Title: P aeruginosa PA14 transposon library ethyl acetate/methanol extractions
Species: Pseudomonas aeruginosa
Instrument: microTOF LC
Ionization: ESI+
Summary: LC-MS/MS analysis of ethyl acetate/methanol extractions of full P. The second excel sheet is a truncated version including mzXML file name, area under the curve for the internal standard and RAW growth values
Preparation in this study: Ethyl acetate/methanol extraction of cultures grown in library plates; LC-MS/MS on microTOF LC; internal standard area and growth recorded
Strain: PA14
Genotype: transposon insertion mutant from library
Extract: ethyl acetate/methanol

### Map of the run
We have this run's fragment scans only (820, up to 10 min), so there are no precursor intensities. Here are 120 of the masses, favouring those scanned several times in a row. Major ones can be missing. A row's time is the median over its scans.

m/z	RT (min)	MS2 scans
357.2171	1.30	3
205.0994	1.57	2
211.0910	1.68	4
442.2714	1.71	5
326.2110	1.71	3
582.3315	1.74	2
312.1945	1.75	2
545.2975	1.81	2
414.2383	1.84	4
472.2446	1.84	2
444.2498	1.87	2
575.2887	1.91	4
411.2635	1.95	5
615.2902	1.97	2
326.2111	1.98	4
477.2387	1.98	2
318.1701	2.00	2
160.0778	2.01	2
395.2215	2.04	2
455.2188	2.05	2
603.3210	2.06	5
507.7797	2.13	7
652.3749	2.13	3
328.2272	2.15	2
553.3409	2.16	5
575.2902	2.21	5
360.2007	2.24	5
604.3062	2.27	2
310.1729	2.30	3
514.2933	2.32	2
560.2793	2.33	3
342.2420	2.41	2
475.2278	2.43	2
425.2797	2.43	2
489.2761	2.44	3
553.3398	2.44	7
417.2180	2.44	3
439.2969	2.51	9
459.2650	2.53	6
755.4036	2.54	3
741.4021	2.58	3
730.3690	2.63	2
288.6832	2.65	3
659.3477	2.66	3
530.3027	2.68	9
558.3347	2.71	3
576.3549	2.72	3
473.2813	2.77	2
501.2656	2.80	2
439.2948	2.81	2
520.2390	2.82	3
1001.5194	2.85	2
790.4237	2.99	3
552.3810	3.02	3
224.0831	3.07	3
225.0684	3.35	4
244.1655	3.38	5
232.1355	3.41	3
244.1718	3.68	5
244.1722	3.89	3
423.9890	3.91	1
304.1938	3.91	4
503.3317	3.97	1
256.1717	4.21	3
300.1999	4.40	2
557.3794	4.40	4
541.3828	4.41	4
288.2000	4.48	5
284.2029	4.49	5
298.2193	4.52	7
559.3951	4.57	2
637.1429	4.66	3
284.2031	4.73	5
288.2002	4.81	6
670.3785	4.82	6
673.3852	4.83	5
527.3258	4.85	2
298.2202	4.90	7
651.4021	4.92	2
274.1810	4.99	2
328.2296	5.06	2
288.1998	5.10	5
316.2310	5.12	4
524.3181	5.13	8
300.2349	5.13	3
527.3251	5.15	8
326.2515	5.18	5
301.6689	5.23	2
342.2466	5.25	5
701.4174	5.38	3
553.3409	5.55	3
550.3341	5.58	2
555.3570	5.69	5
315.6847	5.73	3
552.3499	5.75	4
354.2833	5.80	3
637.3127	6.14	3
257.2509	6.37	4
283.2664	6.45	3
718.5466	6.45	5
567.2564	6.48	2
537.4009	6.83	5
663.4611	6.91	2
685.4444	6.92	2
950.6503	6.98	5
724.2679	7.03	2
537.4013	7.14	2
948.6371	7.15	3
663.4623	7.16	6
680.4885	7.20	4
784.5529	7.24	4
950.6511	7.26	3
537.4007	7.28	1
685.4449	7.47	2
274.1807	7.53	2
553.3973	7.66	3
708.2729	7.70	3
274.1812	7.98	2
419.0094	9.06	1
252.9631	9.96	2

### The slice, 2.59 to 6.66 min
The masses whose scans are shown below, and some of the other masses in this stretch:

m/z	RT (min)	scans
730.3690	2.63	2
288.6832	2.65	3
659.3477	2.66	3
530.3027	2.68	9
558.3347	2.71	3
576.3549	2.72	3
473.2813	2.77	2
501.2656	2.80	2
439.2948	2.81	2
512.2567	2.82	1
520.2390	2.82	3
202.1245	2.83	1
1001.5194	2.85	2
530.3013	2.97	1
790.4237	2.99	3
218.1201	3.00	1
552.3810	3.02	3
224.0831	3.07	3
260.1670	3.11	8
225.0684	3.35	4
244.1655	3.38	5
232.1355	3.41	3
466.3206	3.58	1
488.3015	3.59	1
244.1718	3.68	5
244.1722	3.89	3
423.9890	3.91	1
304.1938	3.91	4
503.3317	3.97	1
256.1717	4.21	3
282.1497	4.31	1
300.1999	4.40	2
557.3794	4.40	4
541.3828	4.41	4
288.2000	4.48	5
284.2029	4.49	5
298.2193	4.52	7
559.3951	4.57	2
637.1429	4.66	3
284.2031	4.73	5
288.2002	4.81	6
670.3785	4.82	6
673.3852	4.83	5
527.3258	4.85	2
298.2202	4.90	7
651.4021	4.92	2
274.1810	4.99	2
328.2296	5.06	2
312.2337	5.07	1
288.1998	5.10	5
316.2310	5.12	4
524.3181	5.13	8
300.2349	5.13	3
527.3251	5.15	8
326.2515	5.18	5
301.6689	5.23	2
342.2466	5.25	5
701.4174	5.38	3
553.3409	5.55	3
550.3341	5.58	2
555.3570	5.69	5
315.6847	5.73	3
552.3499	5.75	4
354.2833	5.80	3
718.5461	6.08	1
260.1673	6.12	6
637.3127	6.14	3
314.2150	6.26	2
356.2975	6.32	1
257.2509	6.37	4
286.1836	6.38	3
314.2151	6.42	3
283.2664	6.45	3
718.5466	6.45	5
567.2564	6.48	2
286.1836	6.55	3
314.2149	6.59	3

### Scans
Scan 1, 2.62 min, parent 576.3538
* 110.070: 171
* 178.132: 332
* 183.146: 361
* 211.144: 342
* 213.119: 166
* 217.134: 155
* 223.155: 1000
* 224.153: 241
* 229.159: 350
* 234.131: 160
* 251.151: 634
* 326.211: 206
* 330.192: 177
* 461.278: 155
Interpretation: Ion C28H46N7O6+, likely [M+H]+ of C28H45N7O6; structure open. Likely class: Polypeptides. A better scan would help confirm this.
Peaks: m/z 110.070 C5H8N3+; m/z 178.132 C10H16N3+; m/z 211.144 C11H19N2O2+; m/z 213.119 C5H17N4O5+; m/z 217.134 C13H17N2O+; m/z 229.159 C16H21O+; m/z 461.278 C24H37N4O5+ (loss of C4H9N3O)

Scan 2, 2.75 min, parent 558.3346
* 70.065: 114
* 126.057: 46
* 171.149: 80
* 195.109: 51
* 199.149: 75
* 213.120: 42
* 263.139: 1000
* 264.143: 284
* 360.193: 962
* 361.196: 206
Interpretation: Likely CC(C)C(N)C(=O)NC(C(=O)N1CCCC1C(=O)N1CCCC1C(=O)NC(Cc1ccccc1)C(=O)O)C(C)C or a close isomer (C29H43N5O6, [M+H]+).
Peaks: m/z 70.065 C4H8N+; m/z 171.149 C9H19N2O+; m/z 195.109 C5H15N4O4+; m/z 199.149 C15H19+; m/z 213.120 C5H17N4O5+; m/z 263.139 C14H19N2O3+; m/z 360.193 C19H26N3O4+ (loss of C10H18N2O2)

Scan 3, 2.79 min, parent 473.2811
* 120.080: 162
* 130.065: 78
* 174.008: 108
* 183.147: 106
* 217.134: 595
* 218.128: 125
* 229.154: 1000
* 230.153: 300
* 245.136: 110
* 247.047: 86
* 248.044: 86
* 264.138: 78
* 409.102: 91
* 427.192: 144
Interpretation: Ion C25H37N4O5+, likely [M+H]+ of C25H36N4O5; structure open. A better scan would help confirm this.
Peaks: m/z 120.080 C8H10N+; m/z 130.065 C9H8N+; m/z 217.134 C13H17N2O+; m/z 218.128 C12H16N3O+; m/z 229.154 C11H21N2O3+; m/z 230.153 C15H20NO+; m/z 245.136 C12H21O5+; m/z 247.047 C10H7N4O4+; m/z 264.138 C18H18NO+
Possible structures for C25H36N4O5 [M+H]+ (probability): CCC(C)C(NC(=O)C1CCCN1C(=O)C(Cc1ccccc1)NC(=O)C1CCCN1)C(=O)O (in silico) 14%; none of these 86%

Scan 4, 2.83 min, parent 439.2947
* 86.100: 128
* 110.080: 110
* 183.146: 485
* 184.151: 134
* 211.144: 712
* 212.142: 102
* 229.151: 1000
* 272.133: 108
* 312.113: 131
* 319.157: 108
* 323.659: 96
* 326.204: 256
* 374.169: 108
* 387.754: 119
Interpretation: Ion formula probably C22H39N4O5+. Some main peaks are unassigned, so the spectrum may be mixed.

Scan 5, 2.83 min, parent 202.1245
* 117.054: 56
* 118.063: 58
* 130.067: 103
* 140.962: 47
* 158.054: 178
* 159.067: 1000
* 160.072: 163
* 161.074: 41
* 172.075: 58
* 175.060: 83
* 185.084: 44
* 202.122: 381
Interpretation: Tentatively 2-butyl-1H-quinolin-4-one, CCCCc1cc(=O)c2ccccc2[nH]1 (C13H15NO, [M+H]+). A better scan would help confirm this.
Peaks: m/z 118.063 C8H8N+ (loss of C5H8O); m/z 130.067 C9H8N+ (loss of C4H8O); m/z 172.075 C11H10NO+ (loss of C2H6); m/z 202.122 C13H16NO+ precursor
Possible structures for C13H15NO [M+H]+ (probability): 2-butyl-1H-quinolin-4-one, CCCCc1cc(=O)c2ccccc2[nH]1 59%; 2-(2-methylpropyl)-1H-quinolin-4-one, CC(C)Cc1cc(=O)c2ccccc2[nH]1 3%; none of these 38%

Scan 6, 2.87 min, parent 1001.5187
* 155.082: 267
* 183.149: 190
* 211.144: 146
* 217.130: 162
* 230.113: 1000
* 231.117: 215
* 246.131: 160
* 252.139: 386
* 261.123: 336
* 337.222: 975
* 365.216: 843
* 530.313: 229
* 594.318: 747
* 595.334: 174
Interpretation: Ion C50H69N10O12+, likely [M+H]+ of C50H68N10O12; structure open. A better scan would help confirm this.
Peaks: m/z 155.082 C7H11N2O2+; m/z 183.149 C10H19N2O+; m/z 211.144 C11H19N2O2+; m/z 217.130 C8H17N4O3+
Possible structures for C50H68N10O12 [M+H]+ (probability): CCC(C)C(NC(=O)C1CCCN1C(=O)CNC(=O)C1CCCN1C(=O)C(Cc1ccccc1)NC(=O)C1CCCN1C(=O)C(N)Cc1ccc(O)cc1)C(=O)N1CCCC1C(=O)NC(CC(N)=O)C(=O)O 31%; none of these 69%

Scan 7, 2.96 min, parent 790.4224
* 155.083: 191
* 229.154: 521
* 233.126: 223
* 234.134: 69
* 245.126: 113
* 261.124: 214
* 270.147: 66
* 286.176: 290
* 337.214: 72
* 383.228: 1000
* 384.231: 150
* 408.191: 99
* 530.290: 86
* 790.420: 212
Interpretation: Ion C41H56N7O9+, likely [M+H]+ of C41H55N7O9; structure open. A better scan would help confirm this.
Peaks: m/z 155.083 C7H11N2O2+; m/z 229.154 C11H21N2O3+; m/z 233.126 C8H17N4O4+; m/z 790.420 C41H56N7O9+ precursor
Possible structures for C41H55N7O9 [M+H]+ (probability): CCC(C)C(NC(=O)C1CCCN1C(=O)CNC(=O)C1CCCN1C(=O)C(Cc1ccccc1)NC(=O)C1CCCN1C(=O)C(N)Cc1ccc(O)cc1)C(=O)O 44%; none of these 56%

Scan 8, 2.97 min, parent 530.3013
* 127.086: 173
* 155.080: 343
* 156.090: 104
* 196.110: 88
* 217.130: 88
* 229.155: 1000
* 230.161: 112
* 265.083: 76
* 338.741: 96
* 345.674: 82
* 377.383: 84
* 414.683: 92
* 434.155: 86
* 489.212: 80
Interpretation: [M+H]+ of C27H39N5O6; a weak lead is CCC(C)C(NC(=O)C1CCCN1C(=O)CNC(=O)C1CCCN1C(=O)C(N)Cc1ccccc1)C(=O)O or something close to it. Likely class: Polypeptides. A better scan would help confirm this.
Peaks: m/z 127.086 C6H11N2O+; m/z 217.130 C8H17N4O3+; m/z 229.155 C11H21N2O3+
Possible structures for C27H39N5O6 [M+H]+ (probability): CCC(C)C(NC(=O)C1CCCN1C(=O)CNC(=O)C1CCCN1C(=O)C(N)Cc1ccccc1)C(=O)O 33%; CC(C)CC(NC(=O)C1CCCN1C(=O)CNC(=O)C1CCCN1C(=O)C(N)Cc1ccccc1)C(=O)O (in silico) 7%; CCC(C)C(NC(=O)C1CCCN1C(=O)C(Cc1ccccc1)NC(=O)C1CCCN1C(=O)CN)C(=O)O 3%; none of these 57%

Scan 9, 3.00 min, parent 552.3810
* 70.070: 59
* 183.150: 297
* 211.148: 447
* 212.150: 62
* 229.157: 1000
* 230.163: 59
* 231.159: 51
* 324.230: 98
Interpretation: Ion C28H50N5O6+, likely [M+H]+ of C28H49N5O6; structure open. A better scan would help confirm this.
Peaks: m/z 183.150 C10H19N2O+; m/z 211.148 C16H19+; m/z 324.230 C17H30N3O3+
Possible structures for C28H49N5O6 [M+H]+ (probability): CCC(C)C(N)C(=O)N1CCCC1C(=O)NC(C(=O)N1CCCC1C(=O)NC(C(=O)O)C(C)CC)C(C)CC (in silico) 11%; CC(C)CC(N)C(=O)N1CCCC1C(=O)NC(CC(C)C)C(=O)N1CCCC1C(=O)NC(CC(C)C)C(=O)O 4%; none of these 85%

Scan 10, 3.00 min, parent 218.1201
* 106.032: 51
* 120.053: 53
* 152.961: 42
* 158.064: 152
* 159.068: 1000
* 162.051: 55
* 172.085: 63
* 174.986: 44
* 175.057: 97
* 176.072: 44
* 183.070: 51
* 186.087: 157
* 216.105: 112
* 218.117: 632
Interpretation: Ion C13H16NO2+, likely [M+H]+ of C13H15NO2; structure open. A better scan would help confirm this.
Peaks: m/z 176.072 C10H10NO2+ (loss of C3H6); m/z 218.117 C13H16NO2+ precursor
Possible structures for C13H15NO2 [M+H]+ (probability): 2-butyl-1-hydroxyquinolin-4-one, CCCCc1cc(=O)c2ccccc2n1O 10%; CC(C)Cc1cc(=O)c2ccccc2n1O (in silico) 4%; none of these 86%

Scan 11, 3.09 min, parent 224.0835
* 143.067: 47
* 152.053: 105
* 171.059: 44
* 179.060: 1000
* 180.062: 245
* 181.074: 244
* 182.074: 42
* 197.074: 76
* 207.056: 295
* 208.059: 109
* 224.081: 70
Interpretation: Tentatively phenazine-1-carboxamide, NC(=O)c1cccc2nc3ccccc3nc12 (C13H9N3O, [M+H]+). A better scan would help confirm this.
Peaks: m/z 179.060 C12H7N2+ (loss of CH3NO); m/z 207.056 C13H7N2O+ (loss of NH3); m/z 224.081 C13H10N3O+ precursor
Possible structures for C13H9N3O [M+H]+ (probability): phenazine-1-carboxamide, NC(=O)c1cccc2nc3ccccc3nc12 62%; none of these 38%

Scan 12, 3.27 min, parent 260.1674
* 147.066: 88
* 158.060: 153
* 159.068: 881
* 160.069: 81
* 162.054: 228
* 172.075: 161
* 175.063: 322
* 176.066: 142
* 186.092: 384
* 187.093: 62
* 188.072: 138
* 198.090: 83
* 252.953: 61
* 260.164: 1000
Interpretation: Reads as calcium adduct ion (CaC15H26N+).

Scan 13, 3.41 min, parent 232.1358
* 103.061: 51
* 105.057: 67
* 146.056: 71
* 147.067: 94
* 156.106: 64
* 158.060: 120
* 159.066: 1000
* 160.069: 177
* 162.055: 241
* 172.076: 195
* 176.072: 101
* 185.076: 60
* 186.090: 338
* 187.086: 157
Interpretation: Ion C14H18NO2+, likely [M+H]+ of C14H17NO2; structure open. A better scan would help confirm this.
Peaks: m/z 158.060 C10H8NO+ (loss of C4H10O); m/z 162.055 C9H8NO2+ (loss of C5H10); m/z 172.076 C11H10NO+ (loss of C3H8O); m/z 176.072 C10H10NO2+ (loss of C4H8); m/z 186.090 C12H12NO+ (loss of C2H6O)
Possible structures for C14H17NO2 [M+H]+ (probability): 1-hydroxy-2-pentylquinolin-4-one, CCCCCc1cc(=O)c2ccccc2n1O 45%; none of these 55%

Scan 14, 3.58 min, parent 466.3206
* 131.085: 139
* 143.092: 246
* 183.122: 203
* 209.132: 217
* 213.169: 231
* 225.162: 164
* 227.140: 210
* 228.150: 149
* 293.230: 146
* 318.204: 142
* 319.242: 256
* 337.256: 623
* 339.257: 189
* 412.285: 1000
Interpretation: Ion formula probably C26H44NO6+.
Peaks: m/z 131.085 C10H11+; m/z 209.132 C16H17+; m/z 225.162 C17H21+; m/z 293.230 C15H33O5+ (loss of C11H11NO); m/z 319.242 C24H31+; m/z 412.285 C26H38NO3+ (loss of 3 H2O)

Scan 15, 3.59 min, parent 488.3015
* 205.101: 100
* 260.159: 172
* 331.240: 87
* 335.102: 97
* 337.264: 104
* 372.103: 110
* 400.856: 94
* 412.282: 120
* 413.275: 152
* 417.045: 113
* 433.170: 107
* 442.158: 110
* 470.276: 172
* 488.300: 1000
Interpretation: Composition C26H43NNaO6+; not identified further. Another ion of the same compound would help confirm this.

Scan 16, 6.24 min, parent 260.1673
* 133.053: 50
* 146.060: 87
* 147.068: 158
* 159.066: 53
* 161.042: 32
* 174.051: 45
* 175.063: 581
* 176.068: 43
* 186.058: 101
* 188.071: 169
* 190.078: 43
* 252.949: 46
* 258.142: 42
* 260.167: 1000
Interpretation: Ion C16H22NO2+, likely [M+H]+ of C16H21NO2; structure open.
Peaks: m/z 146.060 C9H8NO+ (loss of C7H14O); m/z 188.071 C11H10NO2+ (loss of C5H12); m/z 260.167 C16H22NO2+ precursor
Possible structures for C16H21NO2 [M+H]+ (probability): 2-heptyl-3-hydroxy-4(1H)-Quinolone, CCCCCCCc1nc2ccccc2c(O)c1O 37%; none of these 63%

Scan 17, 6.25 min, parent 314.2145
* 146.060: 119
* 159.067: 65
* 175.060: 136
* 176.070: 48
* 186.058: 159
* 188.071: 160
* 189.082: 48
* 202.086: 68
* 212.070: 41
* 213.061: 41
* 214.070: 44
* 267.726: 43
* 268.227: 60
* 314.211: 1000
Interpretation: Ion formula probably C20H28NO2+. A better scan would help confirm this.

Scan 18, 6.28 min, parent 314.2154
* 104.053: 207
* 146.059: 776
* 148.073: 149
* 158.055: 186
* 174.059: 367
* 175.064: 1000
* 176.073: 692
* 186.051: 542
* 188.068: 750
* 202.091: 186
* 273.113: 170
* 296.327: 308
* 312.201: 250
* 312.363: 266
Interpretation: Ion formula probably C20H28NO2+. A better scan would help confirm this. Some main peaks are unassigned, so the spectrum may be mixed.

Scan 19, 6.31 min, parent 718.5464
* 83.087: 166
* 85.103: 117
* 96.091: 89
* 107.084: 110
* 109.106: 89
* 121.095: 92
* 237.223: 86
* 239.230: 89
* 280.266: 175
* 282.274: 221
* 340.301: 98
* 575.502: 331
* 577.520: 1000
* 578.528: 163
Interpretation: Ion C39H77NO8P+, likely [M+H]+ of C39H76NO8P; structure open.
Peaks: m/z 83.087 C6H11+; m/z 107.084 C8H11+; m/z 237.223 C16H29O+; m/z 280.266 C18H34NO+; m/z 340.301 C24H38N+; m/z 575.502 C37H67O4+; m/z 577.520 C37H69O4+ (loss of C2H8NO4P); m/z 578.528 C33H73NO4P+ (loss of C6H4O4)

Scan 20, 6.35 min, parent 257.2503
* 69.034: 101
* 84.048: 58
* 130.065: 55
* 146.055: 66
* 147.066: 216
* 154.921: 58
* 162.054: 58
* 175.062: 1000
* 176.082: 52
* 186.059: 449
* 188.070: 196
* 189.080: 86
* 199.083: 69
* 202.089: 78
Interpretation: Ion formula probably C16H33O2+. A better scan would help confirm this. Some main peaks are unassigned, so the spectrum may be mixed.

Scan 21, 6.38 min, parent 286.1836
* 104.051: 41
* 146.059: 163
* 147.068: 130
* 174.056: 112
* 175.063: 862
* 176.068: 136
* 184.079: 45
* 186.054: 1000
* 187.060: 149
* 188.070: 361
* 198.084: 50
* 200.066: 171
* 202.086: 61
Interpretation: Reads as calcium adduct ion (CaC15H29NNa+).

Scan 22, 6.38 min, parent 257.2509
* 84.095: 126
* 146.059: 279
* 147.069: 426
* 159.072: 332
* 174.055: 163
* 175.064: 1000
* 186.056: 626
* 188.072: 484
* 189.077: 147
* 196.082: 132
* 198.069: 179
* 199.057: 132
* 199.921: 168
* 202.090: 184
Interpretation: Ion formula probably C16H33O2+. A better scan would help confirm this. Some main peaks are unassigned, so the spectrum may be mixed.

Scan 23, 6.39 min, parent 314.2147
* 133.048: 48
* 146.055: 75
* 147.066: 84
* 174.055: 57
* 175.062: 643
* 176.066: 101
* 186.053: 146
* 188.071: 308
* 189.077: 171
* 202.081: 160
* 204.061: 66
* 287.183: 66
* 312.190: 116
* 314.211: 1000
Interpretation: Reads as metal adduct ion.

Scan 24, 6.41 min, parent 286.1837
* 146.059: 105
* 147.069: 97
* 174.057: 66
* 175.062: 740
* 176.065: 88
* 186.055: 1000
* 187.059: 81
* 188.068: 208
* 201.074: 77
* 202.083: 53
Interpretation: Reads as calcium adduct ion (CaC15H29NNa+).

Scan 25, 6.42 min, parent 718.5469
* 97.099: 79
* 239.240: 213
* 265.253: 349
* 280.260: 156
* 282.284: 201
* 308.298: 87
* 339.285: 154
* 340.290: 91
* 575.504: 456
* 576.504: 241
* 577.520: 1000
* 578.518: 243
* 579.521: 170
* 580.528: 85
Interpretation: Likely the lipid PE 34:1 (C39H76NO8P, [M+H]+).
Peaks: m/z 97.099 C7H13+; m/z 265.253 C18H33O+; m/z 280.260 C18H34NO+; m/z 308.298 C20H38NO+; m/z 575.504 C37H67O4+; m/z 577.520 C37H69O4+ (loss of C2H8NO4P)

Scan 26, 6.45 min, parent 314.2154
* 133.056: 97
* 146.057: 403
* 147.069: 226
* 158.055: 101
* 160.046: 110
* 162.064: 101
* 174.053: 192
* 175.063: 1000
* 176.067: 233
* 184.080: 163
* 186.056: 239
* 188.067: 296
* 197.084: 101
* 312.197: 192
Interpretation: Reads as metal adduct ion.

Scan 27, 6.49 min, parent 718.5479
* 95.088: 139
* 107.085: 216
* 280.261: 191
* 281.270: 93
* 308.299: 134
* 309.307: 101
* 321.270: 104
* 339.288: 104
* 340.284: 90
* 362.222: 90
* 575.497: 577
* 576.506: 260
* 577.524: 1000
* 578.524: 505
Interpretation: Ion C39H77NO8P+, likely [M+H]+ of C39H76NO8P; structure open. Likely class: Glycerophospholipids. A better scan would help confirm this.
Peaks: m/z 107.085 C8H11+; m/z 280.261 C18H34NO+; m/z 339.288 C21H39O3+; m/z 340.284 C20H38NO3+; m/z 576.506 C33H71NO4P+ (loss of C6H6O4); m/z 577.524 C37H69O4+ (loss of C2H8NO4P); m/z 578.524 C33H73NO4P+ (loss of C6H4O4)

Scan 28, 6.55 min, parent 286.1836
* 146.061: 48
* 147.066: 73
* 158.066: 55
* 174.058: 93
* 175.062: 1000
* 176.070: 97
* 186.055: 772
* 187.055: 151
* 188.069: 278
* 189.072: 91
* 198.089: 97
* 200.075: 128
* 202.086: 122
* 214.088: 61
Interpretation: Reads as calcium adduct ion (CaC15H29NNa+).

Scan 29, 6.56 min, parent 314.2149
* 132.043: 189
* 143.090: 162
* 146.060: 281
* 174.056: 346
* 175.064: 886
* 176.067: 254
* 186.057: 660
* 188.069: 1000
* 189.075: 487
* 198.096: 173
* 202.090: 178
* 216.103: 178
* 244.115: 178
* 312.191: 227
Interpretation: Ion C20H28NO2+, likely [M+H]+ of C20H27NO2; structure open. Likely class: Quinolines and derivatives. A better scan would help confirm this.
Peaks: m/z 132.043 C8H6NO+ (loss of C12H22O); m/z 146.060 C9H8NO+ (loss of C11H20O); m/z 174.056 C10H8NO2+ (loss of C10H20); m/z 186.057 C11H8NO2+ (loss of C9H20); m/z 188.069 C11H10NO2+ (loss of C9H18); m/z 216.103 C13H14NO2+ (loss of C7H14)
Possible structures for C20H27NO2 [M+H]+ (probability): 1-hydroxy-2-[(Z)-undec-4-enyl]quinolin-4-one, CCCCCCC=CCCCc1cc(=O)c2ccccc2n1O 18%; CCCCCCC=CCCCc1[nH]c2ccccc2c(=O)c1O (in silico) 3%; none of these 79%

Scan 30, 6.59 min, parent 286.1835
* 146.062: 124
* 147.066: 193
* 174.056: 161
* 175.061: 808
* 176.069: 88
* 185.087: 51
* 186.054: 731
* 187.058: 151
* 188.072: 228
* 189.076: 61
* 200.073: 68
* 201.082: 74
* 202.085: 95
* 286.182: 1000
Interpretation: Reads as calcium adduct ion (CaC15H29NNa+).

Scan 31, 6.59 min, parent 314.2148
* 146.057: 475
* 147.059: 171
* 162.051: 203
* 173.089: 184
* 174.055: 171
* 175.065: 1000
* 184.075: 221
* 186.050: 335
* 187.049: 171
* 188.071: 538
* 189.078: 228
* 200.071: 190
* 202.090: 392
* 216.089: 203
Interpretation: Reads as metal adduct ion.

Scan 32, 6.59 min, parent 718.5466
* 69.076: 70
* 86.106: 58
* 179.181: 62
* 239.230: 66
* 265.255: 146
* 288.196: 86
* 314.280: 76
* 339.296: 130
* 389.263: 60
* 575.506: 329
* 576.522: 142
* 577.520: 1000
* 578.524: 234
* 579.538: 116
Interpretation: Ion C39H77NO8P+, likely [M+H]+ of C39H76NO8P; structure open. Likely class: Glycerophospholipids. A better scan would help confirm this.
Peaks: m/z 179.181 C13H23+; m/z 265.255 C18H33O+; m/z 288.196 C18H26NO2+; m/z 575.506 C37H67O4+; m/z 577.520 C37H69O4+ (loss of C2H8NO4P); m/z 579.538 C37H71O4+ (loss of C2H6NO4P)

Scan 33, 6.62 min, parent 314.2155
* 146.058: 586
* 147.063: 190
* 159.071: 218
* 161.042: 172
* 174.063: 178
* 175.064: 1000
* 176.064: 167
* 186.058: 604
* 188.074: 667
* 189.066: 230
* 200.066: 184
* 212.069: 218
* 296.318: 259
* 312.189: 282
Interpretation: Ion formula probably C20H28NO2+. A better scan would help confirm this.

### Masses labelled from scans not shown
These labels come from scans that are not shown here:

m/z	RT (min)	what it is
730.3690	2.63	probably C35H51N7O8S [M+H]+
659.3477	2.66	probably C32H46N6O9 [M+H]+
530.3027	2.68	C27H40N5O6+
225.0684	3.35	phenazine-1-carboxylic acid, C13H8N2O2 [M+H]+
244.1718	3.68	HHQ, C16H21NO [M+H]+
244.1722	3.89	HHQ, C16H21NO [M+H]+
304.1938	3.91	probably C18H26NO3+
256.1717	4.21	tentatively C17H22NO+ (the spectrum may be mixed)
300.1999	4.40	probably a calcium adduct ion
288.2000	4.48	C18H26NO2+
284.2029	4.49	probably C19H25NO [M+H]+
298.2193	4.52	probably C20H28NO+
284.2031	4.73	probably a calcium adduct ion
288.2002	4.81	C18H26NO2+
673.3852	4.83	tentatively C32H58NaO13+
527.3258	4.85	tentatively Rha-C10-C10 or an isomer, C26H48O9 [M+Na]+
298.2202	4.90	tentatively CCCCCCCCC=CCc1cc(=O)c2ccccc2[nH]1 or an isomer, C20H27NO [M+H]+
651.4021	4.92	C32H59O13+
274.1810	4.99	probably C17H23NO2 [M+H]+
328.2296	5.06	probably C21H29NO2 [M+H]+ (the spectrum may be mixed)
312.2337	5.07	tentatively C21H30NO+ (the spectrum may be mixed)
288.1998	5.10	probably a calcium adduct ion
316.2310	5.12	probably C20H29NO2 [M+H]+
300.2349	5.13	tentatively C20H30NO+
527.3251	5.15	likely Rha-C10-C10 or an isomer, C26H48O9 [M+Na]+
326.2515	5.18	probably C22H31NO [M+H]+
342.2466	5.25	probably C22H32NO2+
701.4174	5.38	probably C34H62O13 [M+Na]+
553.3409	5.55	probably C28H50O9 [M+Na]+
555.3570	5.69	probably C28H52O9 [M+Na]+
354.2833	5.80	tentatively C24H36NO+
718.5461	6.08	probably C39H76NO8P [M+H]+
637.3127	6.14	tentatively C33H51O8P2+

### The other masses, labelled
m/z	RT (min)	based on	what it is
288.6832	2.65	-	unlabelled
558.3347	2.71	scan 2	likely CC(C)C(N)C(=O)NC(C(=O)N1CCCC1C(=O)N1CCCC1C(=O)NC(Cc1ccccc1)C(=O)O)C(C)C or an isomer, C29H43N5O6 [M+H]+
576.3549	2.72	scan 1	probably C28H45N7O6 [M+H]+
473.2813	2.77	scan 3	probably C25H36N4O5 [M+H]+
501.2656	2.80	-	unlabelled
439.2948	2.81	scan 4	tentatively C22H39N4O5+ (the spectrum may be mixed)
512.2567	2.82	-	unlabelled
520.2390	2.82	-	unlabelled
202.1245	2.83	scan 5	tentatively 2-butyl-1H-quinolin-4-one, C13H15NO [M+H]+
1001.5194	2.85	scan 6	probably C50H68N10O12 [M+H]+
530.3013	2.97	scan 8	tentatively CCC(C)C(NC(=O)C1CCCN1C(=O)CNC(=O)C1CCCN1C(=O)C(N)Cc1ccccc1)C(=O)O or an isomer, C27H39N5O6 [M+H]+
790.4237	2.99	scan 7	probably C41H55N7O9 [M+H]+
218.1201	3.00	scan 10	probably C13H15NO2 [M+H]+
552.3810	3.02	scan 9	probably C28H49N5O6 [M+H]+
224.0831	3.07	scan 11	tentatively phenazine-1-carboxamide, C13H9N3O [M+H]+
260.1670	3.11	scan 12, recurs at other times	probably a calcium adduct ion (perhaps background, or a peak's tail)
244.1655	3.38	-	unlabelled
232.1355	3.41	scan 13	probably C14H17NO2 [M+H]+
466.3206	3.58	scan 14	tentatively C26H44NO6+
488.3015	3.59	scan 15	probably C26H43NNaO6+
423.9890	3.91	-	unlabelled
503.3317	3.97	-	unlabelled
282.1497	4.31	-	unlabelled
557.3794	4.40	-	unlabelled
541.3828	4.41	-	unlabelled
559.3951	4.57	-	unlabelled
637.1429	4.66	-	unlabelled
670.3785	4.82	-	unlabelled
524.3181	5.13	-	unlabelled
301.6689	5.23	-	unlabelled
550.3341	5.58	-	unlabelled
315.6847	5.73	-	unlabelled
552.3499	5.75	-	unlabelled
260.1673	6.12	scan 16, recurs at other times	probably C16H21NO2 [M+H]+ (perhaps background, or a peak's tail)
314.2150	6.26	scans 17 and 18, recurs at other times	tentatively C20H28NO2+ (perhaps background, or a peak's tail)
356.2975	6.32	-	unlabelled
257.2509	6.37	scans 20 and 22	tentatively C16H33O2+ (the spectrum may be mixed)
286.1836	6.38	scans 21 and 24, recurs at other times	probably a calcium adduct ion (perhaps background, or a peak's tail)
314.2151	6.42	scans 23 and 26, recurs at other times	probably a metal adduct ion (perhaps background, or a peak's tail)
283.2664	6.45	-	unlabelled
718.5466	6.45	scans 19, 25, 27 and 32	likely PE 34:1, C39H76NO8P [M+H]+
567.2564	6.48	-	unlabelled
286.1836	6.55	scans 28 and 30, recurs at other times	probably a calcium adduct ion (perhaps background, or a peak's tail)
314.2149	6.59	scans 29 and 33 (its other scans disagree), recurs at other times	probably C20H27NO2 [M+H]+ (perhaps background, or a peak's tail)